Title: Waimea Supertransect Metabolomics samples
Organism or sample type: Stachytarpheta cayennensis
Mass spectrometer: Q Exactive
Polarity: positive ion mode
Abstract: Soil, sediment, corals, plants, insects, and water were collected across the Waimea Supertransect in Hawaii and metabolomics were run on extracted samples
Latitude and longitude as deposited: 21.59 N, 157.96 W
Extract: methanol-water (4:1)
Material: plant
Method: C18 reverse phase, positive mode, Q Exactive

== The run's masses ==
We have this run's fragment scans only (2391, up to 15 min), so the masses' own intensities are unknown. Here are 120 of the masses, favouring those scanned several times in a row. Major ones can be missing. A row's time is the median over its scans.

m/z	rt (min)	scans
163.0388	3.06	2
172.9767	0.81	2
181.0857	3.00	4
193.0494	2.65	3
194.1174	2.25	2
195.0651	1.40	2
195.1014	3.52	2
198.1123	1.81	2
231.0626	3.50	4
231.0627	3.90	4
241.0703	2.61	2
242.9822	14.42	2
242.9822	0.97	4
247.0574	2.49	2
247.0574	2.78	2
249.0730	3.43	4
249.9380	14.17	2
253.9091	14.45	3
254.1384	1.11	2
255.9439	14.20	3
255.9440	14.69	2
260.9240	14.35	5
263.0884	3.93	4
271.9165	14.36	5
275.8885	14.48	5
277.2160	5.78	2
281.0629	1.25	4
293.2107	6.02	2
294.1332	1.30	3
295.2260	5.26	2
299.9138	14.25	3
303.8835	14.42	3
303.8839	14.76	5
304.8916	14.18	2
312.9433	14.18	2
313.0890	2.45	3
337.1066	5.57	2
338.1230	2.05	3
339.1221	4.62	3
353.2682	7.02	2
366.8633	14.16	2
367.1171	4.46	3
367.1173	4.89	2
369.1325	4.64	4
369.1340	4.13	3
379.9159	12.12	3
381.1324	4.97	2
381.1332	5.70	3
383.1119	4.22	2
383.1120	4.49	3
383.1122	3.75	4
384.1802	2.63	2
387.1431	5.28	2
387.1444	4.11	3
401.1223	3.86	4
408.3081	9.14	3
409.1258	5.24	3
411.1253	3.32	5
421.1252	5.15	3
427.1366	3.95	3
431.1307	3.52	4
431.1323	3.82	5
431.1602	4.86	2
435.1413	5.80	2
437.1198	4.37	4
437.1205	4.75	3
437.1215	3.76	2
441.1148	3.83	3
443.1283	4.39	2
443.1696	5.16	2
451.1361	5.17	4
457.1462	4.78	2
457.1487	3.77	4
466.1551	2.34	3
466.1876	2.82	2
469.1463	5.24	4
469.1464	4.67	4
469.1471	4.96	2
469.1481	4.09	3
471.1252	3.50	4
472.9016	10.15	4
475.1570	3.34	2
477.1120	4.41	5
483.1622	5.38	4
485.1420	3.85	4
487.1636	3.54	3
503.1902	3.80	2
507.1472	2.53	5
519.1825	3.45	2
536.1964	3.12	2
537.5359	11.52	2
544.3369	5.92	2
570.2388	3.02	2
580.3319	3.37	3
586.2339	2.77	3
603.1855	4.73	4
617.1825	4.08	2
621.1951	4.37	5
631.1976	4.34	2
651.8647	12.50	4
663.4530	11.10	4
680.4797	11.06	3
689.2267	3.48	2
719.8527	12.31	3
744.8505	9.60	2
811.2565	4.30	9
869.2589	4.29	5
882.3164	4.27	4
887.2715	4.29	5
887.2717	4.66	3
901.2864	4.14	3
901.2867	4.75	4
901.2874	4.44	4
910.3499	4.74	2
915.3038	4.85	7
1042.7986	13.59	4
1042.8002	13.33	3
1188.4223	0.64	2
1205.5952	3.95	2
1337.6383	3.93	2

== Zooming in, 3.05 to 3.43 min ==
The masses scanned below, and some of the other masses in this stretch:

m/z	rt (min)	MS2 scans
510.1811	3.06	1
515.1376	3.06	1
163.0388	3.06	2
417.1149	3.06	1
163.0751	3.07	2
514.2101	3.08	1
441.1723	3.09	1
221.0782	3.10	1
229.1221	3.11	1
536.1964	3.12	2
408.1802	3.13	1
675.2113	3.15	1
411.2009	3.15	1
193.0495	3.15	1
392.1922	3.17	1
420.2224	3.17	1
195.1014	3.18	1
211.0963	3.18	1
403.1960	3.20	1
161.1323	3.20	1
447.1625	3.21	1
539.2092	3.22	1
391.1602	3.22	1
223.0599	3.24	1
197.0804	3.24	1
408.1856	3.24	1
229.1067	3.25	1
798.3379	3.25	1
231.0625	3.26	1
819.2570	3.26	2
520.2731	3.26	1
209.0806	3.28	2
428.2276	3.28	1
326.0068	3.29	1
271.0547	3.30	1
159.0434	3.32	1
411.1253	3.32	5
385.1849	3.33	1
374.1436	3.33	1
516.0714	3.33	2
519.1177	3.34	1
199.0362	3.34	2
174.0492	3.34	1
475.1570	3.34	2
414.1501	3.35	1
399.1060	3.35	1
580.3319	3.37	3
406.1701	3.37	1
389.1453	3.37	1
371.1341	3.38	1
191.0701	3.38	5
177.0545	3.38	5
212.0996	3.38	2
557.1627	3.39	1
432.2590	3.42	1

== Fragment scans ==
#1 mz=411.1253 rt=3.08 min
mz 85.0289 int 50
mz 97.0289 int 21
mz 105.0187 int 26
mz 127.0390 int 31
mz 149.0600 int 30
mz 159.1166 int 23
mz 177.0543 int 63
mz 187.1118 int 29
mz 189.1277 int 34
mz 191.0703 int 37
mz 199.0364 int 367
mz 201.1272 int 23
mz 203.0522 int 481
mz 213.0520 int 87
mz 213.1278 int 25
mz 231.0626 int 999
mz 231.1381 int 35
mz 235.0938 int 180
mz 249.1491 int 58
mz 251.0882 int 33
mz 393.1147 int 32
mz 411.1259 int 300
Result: Ion C17H24NaO10+, likely [M+Na]+ of C17H24O10; structure open.
Annotated peaks:
  85.0289 C4H5O2+
  177.0543 C10H9O3+
  199.0364 C10H8NaO3+
  203.0522 C6H12NaO6+
  213.0520 C11H10NaO3+ loss of C6H14O7
  231.0626 C11H12NaO4+ loss of C6H12O6
  235.0938 C11H16NaO4+ loss of C6H8O6
  249.1491 C15H21O3+ loss of C2H3NaO7
  411.1259 C17H24NaO10+ precursor
Possible structures for C17H24O10 [M+Na]+ (probability):
  COC(=O)C1=COC(OC2OC(CO)C(O)C(O)C2O)C2C1=CCC2(C)O, p=10%
  other, p=90%

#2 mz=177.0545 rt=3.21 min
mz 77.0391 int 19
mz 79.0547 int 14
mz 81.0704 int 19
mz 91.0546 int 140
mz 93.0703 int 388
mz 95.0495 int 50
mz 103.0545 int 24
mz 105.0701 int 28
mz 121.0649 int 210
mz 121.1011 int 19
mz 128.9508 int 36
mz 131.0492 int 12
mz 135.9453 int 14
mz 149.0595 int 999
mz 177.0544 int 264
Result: Ion formula C10H9O3+; adduct and structure open. Likely class: Benzofurans.
Annotated peaks:
  91.0546 C7H7+ loss of C3H2O3
  93.0703 C7H9+ loss of C3O3
  95.0495 C6H7O+ loss of C4H2O2
  121.0649 C8H9O+ loss of C2O2
  149.0595 C9H9O2+ loss of CO
  177.0544 C10H9O3+ precursor

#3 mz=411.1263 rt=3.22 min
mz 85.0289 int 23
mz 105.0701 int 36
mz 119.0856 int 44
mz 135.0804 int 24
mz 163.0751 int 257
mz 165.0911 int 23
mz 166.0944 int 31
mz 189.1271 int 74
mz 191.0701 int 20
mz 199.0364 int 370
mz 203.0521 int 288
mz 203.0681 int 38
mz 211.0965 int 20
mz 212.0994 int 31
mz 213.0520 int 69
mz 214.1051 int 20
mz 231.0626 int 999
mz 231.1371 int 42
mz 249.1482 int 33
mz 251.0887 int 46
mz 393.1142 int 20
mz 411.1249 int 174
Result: Ion C17H24NaO10+, likely [M+Na]+ of C17H24O10; structure open.
Annotated peaks:
  119.0856 C9H11+
  163.0751 C10H11O2+
  189.1271 C13H17O+
  199.0364 C10H8NaO3+
  203.0521 C6H12NaO6+
  213.0520 C11H10NaO3+ loss of C6H14O7
  231.0626 C11H12NaO4+ loss of C6H12O6
  251.0887 C11H16NaO5+ loss of C6H8O5
  411.1249 C17H24NaO10+ precursor
Possible structures for C17H24O10 [M+Na]+ (probability):
  COC(=O)C1=COC(OC2OC(CO)C(O)C(O)C2O)C2C1=CCC2(C)O, p=10%
  other, p=90%

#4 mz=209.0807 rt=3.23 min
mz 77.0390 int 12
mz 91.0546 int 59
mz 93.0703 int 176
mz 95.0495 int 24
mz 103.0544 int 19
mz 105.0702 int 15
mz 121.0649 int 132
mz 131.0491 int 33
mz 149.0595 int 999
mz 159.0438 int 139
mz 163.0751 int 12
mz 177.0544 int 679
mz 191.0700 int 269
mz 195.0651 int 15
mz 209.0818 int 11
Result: Ion formula C11H13O4+; adduct and structure open.
Annotated peaks:
  91.0546 C7H7+ loss of C4H6O4
  93.0703 C7H9+ loss of C4H4O4
  121.0649 C8H9O+ loss of C3H4O3
  149.0595 C9H9O2+ loss of C2H4O2
  159.0438 C10H7O2+
  177.0544 C10H9O3+ loss of CH4O
  191.0700 C11H11O3+ loss of H2O
  209.0818 C11H13O4+ precursor

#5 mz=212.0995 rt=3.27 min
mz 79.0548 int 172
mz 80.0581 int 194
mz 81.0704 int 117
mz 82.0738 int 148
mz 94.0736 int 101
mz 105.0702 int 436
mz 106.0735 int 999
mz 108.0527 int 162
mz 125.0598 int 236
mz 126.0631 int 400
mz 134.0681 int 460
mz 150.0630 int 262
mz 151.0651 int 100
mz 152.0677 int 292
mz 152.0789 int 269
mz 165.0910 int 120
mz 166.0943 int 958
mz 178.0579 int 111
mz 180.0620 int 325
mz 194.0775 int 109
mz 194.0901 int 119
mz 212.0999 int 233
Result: Ion formula C11H15O4+; adduct and structure open. What was isolated is the M+1 isotope of that ion.

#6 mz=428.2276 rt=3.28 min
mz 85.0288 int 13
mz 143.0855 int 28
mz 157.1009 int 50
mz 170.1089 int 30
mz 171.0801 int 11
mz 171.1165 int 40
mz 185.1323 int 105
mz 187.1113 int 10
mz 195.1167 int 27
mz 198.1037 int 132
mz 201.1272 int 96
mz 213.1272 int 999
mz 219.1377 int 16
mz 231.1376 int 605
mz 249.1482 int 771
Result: Tentatively Pteroside D, Cc1cc2c(c(C)c1CCOC1OC(CO)C(O)C(O)C1O)C(=O)C(C)(C)C2O or a related isomer (C21H30O8, [M+NH4]+).
Annotated peaks:
  157.1009 C12H13+
  185.1323 C14H17+
  198.1037 C14H14O+•
  201.1272 C14H17O+
  213.1272 C15H17O+
  231.1376 C15H19O2+ loss of C6H15NO6
  249.1482 C15H21O3+ loss of C6H13NO5
Possible structures for C21H30O8 [M+NH4]+ (probability):
  Pteroside D, Cc1cc2c(c(C)c1CCOC1OC(CO)C(O)C(O)C1O)C(=O)C(C)(C)C2O, p=31%
  Pteroside A, Cc1cc2c(c(C)c1CCOC1OC(CO)C(O)C(O)C1O)C(=O)C(C)(CO)C2, p=24%
  Cc1cc2c(c(CO)c1CCOC1OC(CO)C(O)C(O)C1O)C(=O)C(C)C2C, p=4%
  other, p=41%

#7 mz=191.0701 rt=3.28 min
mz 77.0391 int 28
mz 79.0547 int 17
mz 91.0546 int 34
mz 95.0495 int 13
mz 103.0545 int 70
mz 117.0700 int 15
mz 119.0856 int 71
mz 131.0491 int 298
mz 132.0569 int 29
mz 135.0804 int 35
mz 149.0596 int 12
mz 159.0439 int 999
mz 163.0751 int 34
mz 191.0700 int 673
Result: Ion formula C11H11O3+; adduct and structure open.
Annotated peaks:
  103.0545 C8H7+ loss of C3H4O3
  119.0856 C9H11+ loss of C2O3
  131.0491 C9H7O+ loss of C2H4O2
  159.0439 C10H7O2+ loss of CH4O
  191.0700 C11H11O3+ precursor

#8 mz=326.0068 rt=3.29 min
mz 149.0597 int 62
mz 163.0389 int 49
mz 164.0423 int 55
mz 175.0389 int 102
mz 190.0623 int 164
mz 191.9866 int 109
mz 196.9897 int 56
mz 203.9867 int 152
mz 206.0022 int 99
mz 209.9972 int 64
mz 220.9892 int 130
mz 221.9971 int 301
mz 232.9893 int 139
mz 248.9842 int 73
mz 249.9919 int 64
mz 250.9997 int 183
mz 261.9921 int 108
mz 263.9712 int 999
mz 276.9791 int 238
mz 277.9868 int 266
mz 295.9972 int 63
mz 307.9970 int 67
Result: Likely metal adduct ion.

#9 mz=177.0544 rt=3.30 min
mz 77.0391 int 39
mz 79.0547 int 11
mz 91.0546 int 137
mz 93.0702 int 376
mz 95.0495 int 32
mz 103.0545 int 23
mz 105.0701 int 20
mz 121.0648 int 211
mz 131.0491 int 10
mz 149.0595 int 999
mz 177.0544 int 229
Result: Ion formula C10H9O3+; adduct and structure open. Likely class: Benzofurans.
Annotated peaks:
  91.0546 C7H7+ loss of C3H2O3
  93.0702 C7H9+ loss of C3O3
  121.0648 C8H9O+ loss of C2O2
  149.0595 C9H9O2+ loss of CO
  177.0544 C10H9O3+ precursor

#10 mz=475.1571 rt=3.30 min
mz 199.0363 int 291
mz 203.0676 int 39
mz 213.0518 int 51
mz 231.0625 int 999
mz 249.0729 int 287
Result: Ion formula C22H28NaO10+; adduct and structure open. Likely class: Prenol lipids.
Annotated peaks:
  199.0363 C10H8NaO3+
  213.0518 C11H10NaO3+
  231.0625 C11H12NaO4+
  249.0729 C11H14NaO5+

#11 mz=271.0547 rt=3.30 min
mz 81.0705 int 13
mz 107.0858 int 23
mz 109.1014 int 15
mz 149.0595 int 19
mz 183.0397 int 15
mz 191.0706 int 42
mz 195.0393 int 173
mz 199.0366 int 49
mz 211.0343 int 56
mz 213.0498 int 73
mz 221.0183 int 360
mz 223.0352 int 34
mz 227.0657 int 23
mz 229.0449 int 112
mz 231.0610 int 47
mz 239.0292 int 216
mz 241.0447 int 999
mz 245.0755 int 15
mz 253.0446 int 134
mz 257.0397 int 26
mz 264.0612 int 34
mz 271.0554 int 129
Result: Likely metal adduct ion.

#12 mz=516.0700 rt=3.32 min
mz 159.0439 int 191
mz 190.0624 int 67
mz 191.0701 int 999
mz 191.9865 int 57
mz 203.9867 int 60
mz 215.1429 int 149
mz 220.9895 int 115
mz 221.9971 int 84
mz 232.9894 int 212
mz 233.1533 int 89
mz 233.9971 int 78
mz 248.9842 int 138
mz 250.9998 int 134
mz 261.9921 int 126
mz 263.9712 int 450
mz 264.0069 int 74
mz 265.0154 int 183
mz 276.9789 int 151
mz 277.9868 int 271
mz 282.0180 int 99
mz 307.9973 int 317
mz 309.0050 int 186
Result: Likely metal adduct ion.

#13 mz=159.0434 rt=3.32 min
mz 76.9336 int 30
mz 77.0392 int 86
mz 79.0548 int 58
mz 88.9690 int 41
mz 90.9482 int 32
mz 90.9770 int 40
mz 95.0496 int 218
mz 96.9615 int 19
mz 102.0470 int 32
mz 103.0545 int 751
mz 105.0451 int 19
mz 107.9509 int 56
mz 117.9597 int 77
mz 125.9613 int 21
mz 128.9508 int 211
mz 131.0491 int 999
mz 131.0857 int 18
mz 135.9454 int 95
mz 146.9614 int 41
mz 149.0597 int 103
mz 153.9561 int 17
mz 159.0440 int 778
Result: Best ion formula, uncertain: C10H7O2+.
Annotated peaks:
  77.0392 C6H5+ loss of C4H2O2
  103.0545 C8H7+ loss of C2O2
  131.0491 C9H7O+ loss of CO
  159.0440 C10H7O2+ precursor

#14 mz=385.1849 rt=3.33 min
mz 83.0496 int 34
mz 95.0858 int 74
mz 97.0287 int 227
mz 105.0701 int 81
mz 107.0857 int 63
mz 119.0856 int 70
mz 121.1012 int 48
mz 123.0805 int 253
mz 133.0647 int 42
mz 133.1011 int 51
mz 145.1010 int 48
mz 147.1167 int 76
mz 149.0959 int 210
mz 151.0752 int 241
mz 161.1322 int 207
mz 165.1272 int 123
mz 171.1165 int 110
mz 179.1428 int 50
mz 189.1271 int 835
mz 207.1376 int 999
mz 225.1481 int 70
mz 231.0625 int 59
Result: Ion C19H29O8+, likely [M+H]+ of C19H28O8; structure open.
Annotated peaks:
  95.0858 C7H11+
  97.0287 C5H5O2+
  105.0701 C8H9+
  107.0857 C8H11+
  119.0856 C9H11+
  121.1012 C9H13+
  123.0805 C8H11O+
  133.0647 C9H9O+
  133.1011 C10H13+
  145.1010 C11H13+
  147.1167 C11H15+
  149.0959 C10H13O+
  151.0752 C9H11O2+
  161.1322 C12H17+
  165.1272 C11H17O+
  171.1165 C13H15+
  179.1428 C12H19O+
  189.1271 C13H17O+ loss of C6H12O7
  207.1376 C13H19O2+ loss of C6H10O6
  225.1481 C13H21O3+ loss of C6H8O5

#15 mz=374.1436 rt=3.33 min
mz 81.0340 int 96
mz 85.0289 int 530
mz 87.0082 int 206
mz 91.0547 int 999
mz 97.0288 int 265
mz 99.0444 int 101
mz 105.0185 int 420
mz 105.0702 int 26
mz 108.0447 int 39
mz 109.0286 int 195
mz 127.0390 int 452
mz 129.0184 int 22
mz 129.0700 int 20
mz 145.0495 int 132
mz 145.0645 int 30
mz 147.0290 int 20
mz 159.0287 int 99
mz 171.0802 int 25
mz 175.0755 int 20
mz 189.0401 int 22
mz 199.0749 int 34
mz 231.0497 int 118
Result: Tentatively O=C(O)CC(=O)OCC1OC(OCc2ccccc2)C(O)C(O)C1O or a related isomer (C16H20O9, [M+NH4]+). Likely class: Organooxygen compounds.
Annotated peaks:
  81.0340 C5H5O+
  85.0289 C4H5O2+
  87.0082 C3H3O3+
  91.0547 C7H7+
  97.0288 C5H5O2+
  99.0444 C5H7O2+
  105.0185 C3H5O4+
  109.0286 C6H5O2+
  127.0390 C6H7O3+
  145.0495 C6H9O4+
  159.0287 C6H7O5+
  231.0497 C9H11O7+ loss of C7H13NO2

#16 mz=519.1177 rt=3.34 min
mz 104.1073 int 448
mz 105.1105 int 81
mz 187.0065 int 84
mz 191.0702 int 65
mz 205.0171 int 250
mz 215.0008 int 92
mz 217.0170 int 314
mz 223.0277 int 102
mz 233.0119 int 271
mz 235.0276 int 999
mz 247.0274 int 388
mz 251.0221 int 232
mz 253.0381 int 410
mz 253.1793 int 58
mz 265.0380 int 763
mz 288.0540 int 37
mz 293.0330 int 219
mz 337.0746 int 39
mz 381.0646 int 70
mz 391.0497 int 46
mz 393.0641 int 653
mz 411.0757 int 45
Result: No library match. Formula candidates: C22H23N4O9S+ 0.27. Small ions: 104.1073 C5H14NO+.

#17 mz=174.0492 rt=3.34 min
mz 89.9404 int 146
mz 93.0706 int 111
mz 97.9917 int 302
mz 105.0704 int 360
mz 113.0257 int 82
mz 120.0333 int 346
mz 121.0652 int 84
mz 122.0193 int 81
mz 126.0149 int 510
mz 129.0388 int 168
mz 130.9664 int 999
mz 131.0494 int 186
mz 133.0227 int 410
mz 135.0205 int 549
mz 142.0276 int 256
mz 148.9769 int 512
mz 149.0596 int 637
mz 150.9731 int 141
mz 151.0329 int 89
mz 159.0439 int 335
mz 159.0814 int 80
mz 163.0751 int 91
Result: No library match. No confident formula.

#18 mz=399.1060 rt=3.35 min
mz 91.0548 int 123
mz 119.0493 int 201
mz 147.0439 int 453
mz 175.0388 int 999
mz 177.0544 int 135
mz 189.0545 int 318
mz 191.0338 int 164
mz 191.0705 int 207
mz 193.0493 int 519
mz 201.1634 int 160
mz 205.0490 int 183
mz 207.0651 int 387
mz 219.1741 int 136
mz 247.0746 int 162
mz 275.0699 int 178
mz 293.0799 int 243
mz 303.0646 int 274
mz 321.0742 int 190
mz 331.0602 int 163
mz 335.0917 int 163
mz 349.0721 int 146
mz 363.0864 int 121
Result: Best ion formula, uncertain: C21H19O8+.
Annotated peaks:
  91.0548 C7H7+
  119.0493 C8H7O+
  147.0439 C9H7O2+
  175.0388 C10H7O3+
  177.0544 C10H9O3+
  189.0545 C11H9O3+
  191.0338 C10H7O4+
  191.0705 C11H11O3+
  193.0493 C10H9O4+
  205.0490 C11H9O4+ loss of C10H10O4
  207.0651 C11H11O4+ loss of C10H8O4
  275.0699 C18H11O3+ loss of C3H8O5
  303.0646 C19H11O4+
  331.0602 C20H11O5+
  335.0917 C20H15O5+ loss of CH2O2 + H2O
  349.0721 C20H13O6+
  363.0864 C21H15O6+ loss of 2 H2O

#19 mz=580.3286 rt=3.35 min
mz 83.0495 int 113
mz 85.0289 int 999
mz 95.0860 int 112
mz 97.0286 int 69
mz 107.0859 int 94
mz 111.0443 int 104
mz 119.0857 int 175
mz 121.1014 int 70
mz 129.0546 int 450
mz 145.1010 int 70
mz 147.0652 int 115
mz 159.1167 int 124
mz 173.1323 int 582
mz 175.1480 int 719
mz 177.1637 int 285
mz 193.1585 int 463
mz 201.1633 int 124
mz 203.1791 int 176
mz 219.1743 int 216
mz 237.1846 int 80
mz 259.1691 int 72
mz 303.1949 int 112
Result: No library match. Formula candidates: C31H50NO7S+ 0.29. Small ions: 173.1323 C13H17+, 159.1167 C12H15+, 147.0652 C6H11O4+, 145.1010 C11H13+, 129.0546 C6H9O3+, 121.1014 C9H13+, 119.0857 C9H11+, 111.0443 C6H7O2+, 107.0859 C8H11+, 97.0286 C5H5O2+, 95.0860 C7H11+, 85.0289 C4H5O2+, 83.0495 C5H7O+.

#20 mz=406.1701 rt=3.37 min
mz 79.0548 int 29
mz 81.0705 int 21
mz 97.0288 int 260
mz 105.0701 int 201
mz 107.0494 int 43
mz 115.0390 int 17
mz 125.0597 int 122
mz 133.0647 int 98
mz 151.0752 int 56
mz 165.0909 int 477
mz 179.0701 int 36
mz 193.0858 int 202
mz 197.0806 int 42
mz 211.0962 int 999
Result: This mass peaks at the same time as that of scan 1, and the two masses fit one molecule, C17H24O10, as [M+Na]+ there and [M+NH4]+ here. So this ion is probably C17H28NO10+.
Annotated peaks:
  97.0288 C5H5O2+
  105.0701 C8H9+
  107.0494 C7H7O+
  125.0597 C7H9O2+
  133.0647 C9H9O+
  151.0752 C9H11O2+
  165.0909 C10H13O2+
  193.0858 C11H13O3+
  197.0806 C10H13O4+
  211.0962 C11H15O4+ loss of C6H13NO6

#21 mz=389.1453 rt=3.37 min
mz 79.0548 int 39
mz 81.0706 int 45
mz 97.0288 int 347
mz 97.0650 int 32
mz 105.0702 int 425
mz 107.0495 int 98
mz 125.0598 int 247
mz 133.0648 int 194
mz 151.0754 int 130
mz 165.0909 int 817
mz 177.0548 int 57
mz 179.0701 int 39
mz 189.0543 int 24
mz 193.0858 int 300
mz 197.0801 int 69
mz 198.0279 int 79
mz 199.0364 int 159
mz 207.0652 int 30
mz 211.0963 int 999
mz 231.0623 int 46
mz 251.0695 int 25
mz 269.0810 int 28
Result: Ion C17H25O10+, likely [M+H]+ of C17H24O10; structure open.
Annotated peaks:
  81.0706 C6H9+
  97.0288 C5H5O2+
  105.0702 C8H9+
  107.0495 C7H7O+
  125.0598 C7H9O2+
  133.0648 C9H9O+
  151.0754 C9H11O2+
  165.0909 C10H13O2+
  177.0548 C10H9O3+
  193.0858 C11H13O3+ loss of C6H12O7
  197.0801 C10H13O4+ loss of C7H12O6
  211.0963 C11H15O4+ loss of C6H10O6

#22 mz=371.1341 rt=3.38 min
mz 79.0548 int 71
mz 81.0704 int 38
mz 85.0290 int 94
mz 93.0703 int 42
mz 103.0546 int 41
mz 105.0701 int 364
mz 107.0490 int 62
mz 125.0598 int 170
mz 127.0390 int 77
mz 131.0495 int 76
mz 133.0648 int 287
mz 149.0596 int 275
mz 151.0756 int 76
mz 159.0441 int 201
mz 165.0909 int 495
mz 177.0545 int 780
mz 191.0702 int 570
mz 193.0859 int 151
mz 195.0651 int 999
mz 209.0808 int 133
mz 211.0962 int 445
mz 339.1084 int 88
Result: Appears at about the same time as scan 21, and the two masses fit one molecule, C17H24O10, as [M+H]+ there and [M+H-H2O]+ here. So this ion is probably C17H23O9+.
Annotated peaks:
  79.0548 C6H7+
  85.0290 C4H5O2+
  93.0703 C7H9+
  103.0546 C8H7+
  105.0701 C8H9+
  107.0490 C7H7O+
  125.0598 C7H9O2+
  127.0390 C6H7O3+
  131.0495 C9H7O+
  133.0648 C9H9O+
  149.0596 C9H9O2+
  151.0756 C9H11O2+
  159.0441 C10H7O2+
  165.0909 C10H13O2+
  177.0545 C10H9O3+ loss of C7H14O6
  191.0702 C11H11O3+ loss of C6H12O6
  193.0859 C11H13O3+ loss of C6H10O6
  195.0651 C10H11O4+ loss of C7H12O5
  209.0808 C11H13O4+ loss of C6H10O5
  211.0962 C11H15O4+ loss of C6H8O5
  339.1084 C16H19O8+ loss of CH4O
Possible structures (probability):
  Verbenalin, COC(=O)C1=COC(OC2OC(CO)C(O)C(O)C2O)C2C(C)CC(=O)C12 as [M+H-H2O]+, p=17%
  COC(=O)C1=COC(OC2OC3COC(C3O)C2O)C2C(C)C(=O)CC12 as [M+H]+, p=4%
  other, p=79%

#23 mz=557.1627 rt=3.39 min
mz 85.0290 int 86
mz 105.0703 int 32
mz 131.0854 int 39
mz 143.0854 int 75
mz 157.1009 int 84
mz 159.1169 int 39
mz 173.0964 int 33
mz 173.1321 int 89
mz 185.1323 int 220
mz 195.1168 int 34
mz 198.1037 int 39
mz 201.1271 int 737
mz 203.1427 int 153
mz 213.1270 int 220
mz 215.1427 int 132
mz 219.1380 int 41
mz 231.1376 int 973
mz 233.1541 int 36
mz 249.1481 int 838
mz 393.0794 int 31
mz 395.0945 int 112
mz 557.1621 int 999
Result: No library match. Formula candidates: C21H34O15P+ 0.61; C26H30NaO12+ 0.33. If right, neutral C21H33O15P, [M+H]+. Under C21H34O15P+: fragment formulas: 395.0945 C11H24O13P+, 249.1481 C15H21O3+, 231.1376 C15H19O2+, 219.1380 C14H19O2+, 215.1427 C15H19O+, 213.1270 C15H17O+, 203.1427 C14H19O+, 201.1271 C14H17O+, 185.1323 C14H17+, 173.1321 C13H17+, 159.1169 C12H15+, 157.1009 C12H13+, 143.0854 C11H11+, 85.0290 C4H5O2+.

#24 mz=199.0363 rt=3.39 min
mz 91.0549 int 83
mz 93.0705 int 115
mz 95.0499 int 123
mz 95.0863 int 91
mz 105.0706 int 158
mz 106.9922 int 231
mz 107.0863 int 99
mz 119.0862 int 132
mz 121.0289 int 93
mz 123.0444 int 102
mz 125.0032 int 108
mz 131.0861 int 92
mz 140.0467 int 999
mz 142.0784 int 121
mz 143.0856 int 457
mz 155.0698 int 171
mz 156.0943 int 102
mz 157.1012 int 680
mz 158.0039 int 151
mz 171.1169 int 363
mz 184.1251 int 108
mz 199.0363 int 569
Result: Best ion formula, uncertain: C10H8NaO3+. Possibly formed in the source.

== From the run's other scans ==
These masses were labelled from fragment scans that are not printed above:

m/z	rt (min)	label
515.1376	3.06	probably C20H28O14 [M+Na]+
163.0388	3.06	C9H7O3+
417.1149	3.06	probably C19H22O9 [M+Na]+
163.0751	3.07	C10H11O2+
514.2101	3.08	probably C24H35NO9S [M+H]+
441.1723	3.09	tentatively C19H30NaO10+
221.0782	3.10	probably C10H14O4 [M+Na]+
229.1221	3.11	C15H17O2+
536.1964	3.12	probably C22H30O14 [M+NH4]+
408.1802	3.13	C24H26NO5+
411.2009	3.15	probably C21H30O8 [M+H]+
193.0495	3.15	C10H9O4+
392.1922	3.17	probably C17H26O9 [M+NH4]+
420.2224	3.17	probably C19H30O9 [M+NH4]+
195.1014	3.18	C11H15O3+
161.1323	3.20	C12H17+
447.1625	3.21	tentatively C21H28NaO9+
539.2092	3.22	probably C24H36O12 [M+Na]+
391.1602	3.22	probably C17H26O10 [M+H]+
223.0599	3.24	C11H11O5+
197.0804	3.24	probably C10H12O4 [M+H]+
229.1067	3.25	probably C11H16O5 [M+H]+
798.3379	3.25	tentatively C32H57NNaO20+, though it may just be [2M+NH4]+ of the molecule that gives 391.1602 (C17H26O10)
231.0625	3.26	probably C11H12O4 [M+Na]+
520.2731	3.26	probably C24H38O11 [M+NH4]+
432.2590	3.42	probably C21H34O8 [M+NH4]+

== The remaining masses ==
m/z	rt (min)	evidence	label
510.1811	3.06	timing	probably [M+NH4]+ of the molecule that gives 515.1376 (C20H28O14)
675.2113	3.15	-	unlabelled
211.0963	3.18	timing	probably [M+H-H2O]+ of the molecule that gives 229.1067 (C11H16O5)
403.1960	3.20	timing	probably [M+H]+ of the molecule that gives 420.2224 (C19H30O9)
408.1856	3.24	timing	probably [M+NH4]+ of the molecule that gives 391.1602 (C17H26O10)
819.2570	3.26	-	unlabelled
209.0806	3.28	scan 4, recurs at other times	C11H13O4+ (perhaps background, or a peak's tail)
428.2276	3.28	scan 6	tentatively Pteroside D or an isomer, C21H30O8 [M+NH4]+
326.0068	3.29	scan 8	probably a metal adduct ion
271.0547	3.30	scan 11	probably a metal adduct ion
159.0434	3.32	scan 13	tentatively C10H7O2+
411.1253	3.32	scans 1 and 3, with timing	probably [M+Na]+ of the molecule that gives 406.1701 (C17H24O10)
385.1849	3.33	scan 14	probably C19H28O8 [M+H]+
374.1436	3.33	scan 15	tentatively O=C(O)CC(=O)OCC1OC(OCc2ccccc2)C(O)C(O)C1O or an isomer, C16H20O9 [M+NH4]+
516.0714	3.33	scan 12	probably a metal adduct ion
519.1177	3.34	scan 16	unlabelled
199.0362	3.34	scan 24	tentatively C10H8NaO3+
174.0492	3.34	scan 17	unlabelled
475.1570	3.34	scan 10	C22H28NaO10+
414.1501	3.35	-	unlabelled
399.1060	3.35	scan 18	tentatively C21H19O8+
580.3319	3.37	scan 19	unlabelled
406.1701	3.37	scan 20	probably C17H24O10 [M+NH4]+
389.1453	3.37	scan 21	probably C17H24O10 [M+H]+
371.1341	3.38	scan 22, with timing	probably [M+H-H2O]+ of the molecule that gives 389.1453 (C17H24O10)
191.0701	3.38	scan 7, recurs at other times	C11H11O3+ (perhaps background, or a peak's tail)
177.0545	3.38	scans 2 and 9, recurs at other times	C10H9O3+ (perhaps background, or a peak's tail)
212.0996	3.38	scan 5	perhaps an isotope peak of C11H15O4+
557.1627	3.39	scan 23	unlabelled

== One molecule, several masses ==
- At 3.06 min, 2 masses probably come from one molecule, C20H28O14: 515.1376 [M+Na]+ and 510.1811 [M+NH4]+.
- At 3.17 min, 2 masses probably come from one molecule, C19H30O9: 420.2224 [M+NH4]+ and 403.1960 [M+H]+.
- At 3.22 min, 2 masses probably come from one molecule, C17H26O10: 391.1602 [M+H]+ and 408.1856 [M+NH4]+.
- At 3.25 min, 2 masses probably come from one molecule, C11H16O5: 229.1067 [M+H]+ and 211.0963 [M+H-H2O]+.
- At 3.37 min, 2 masses probably come from one molecule, C17H24O10: 406.1701 [M+NH4]+ and 411.1253 [M+Na]+.
- At 3.37 min, 2 masses probably come from one molecule, C17H24O10: 389.1453 [M+H]+ and 371.1341 [M+H-H2O]+.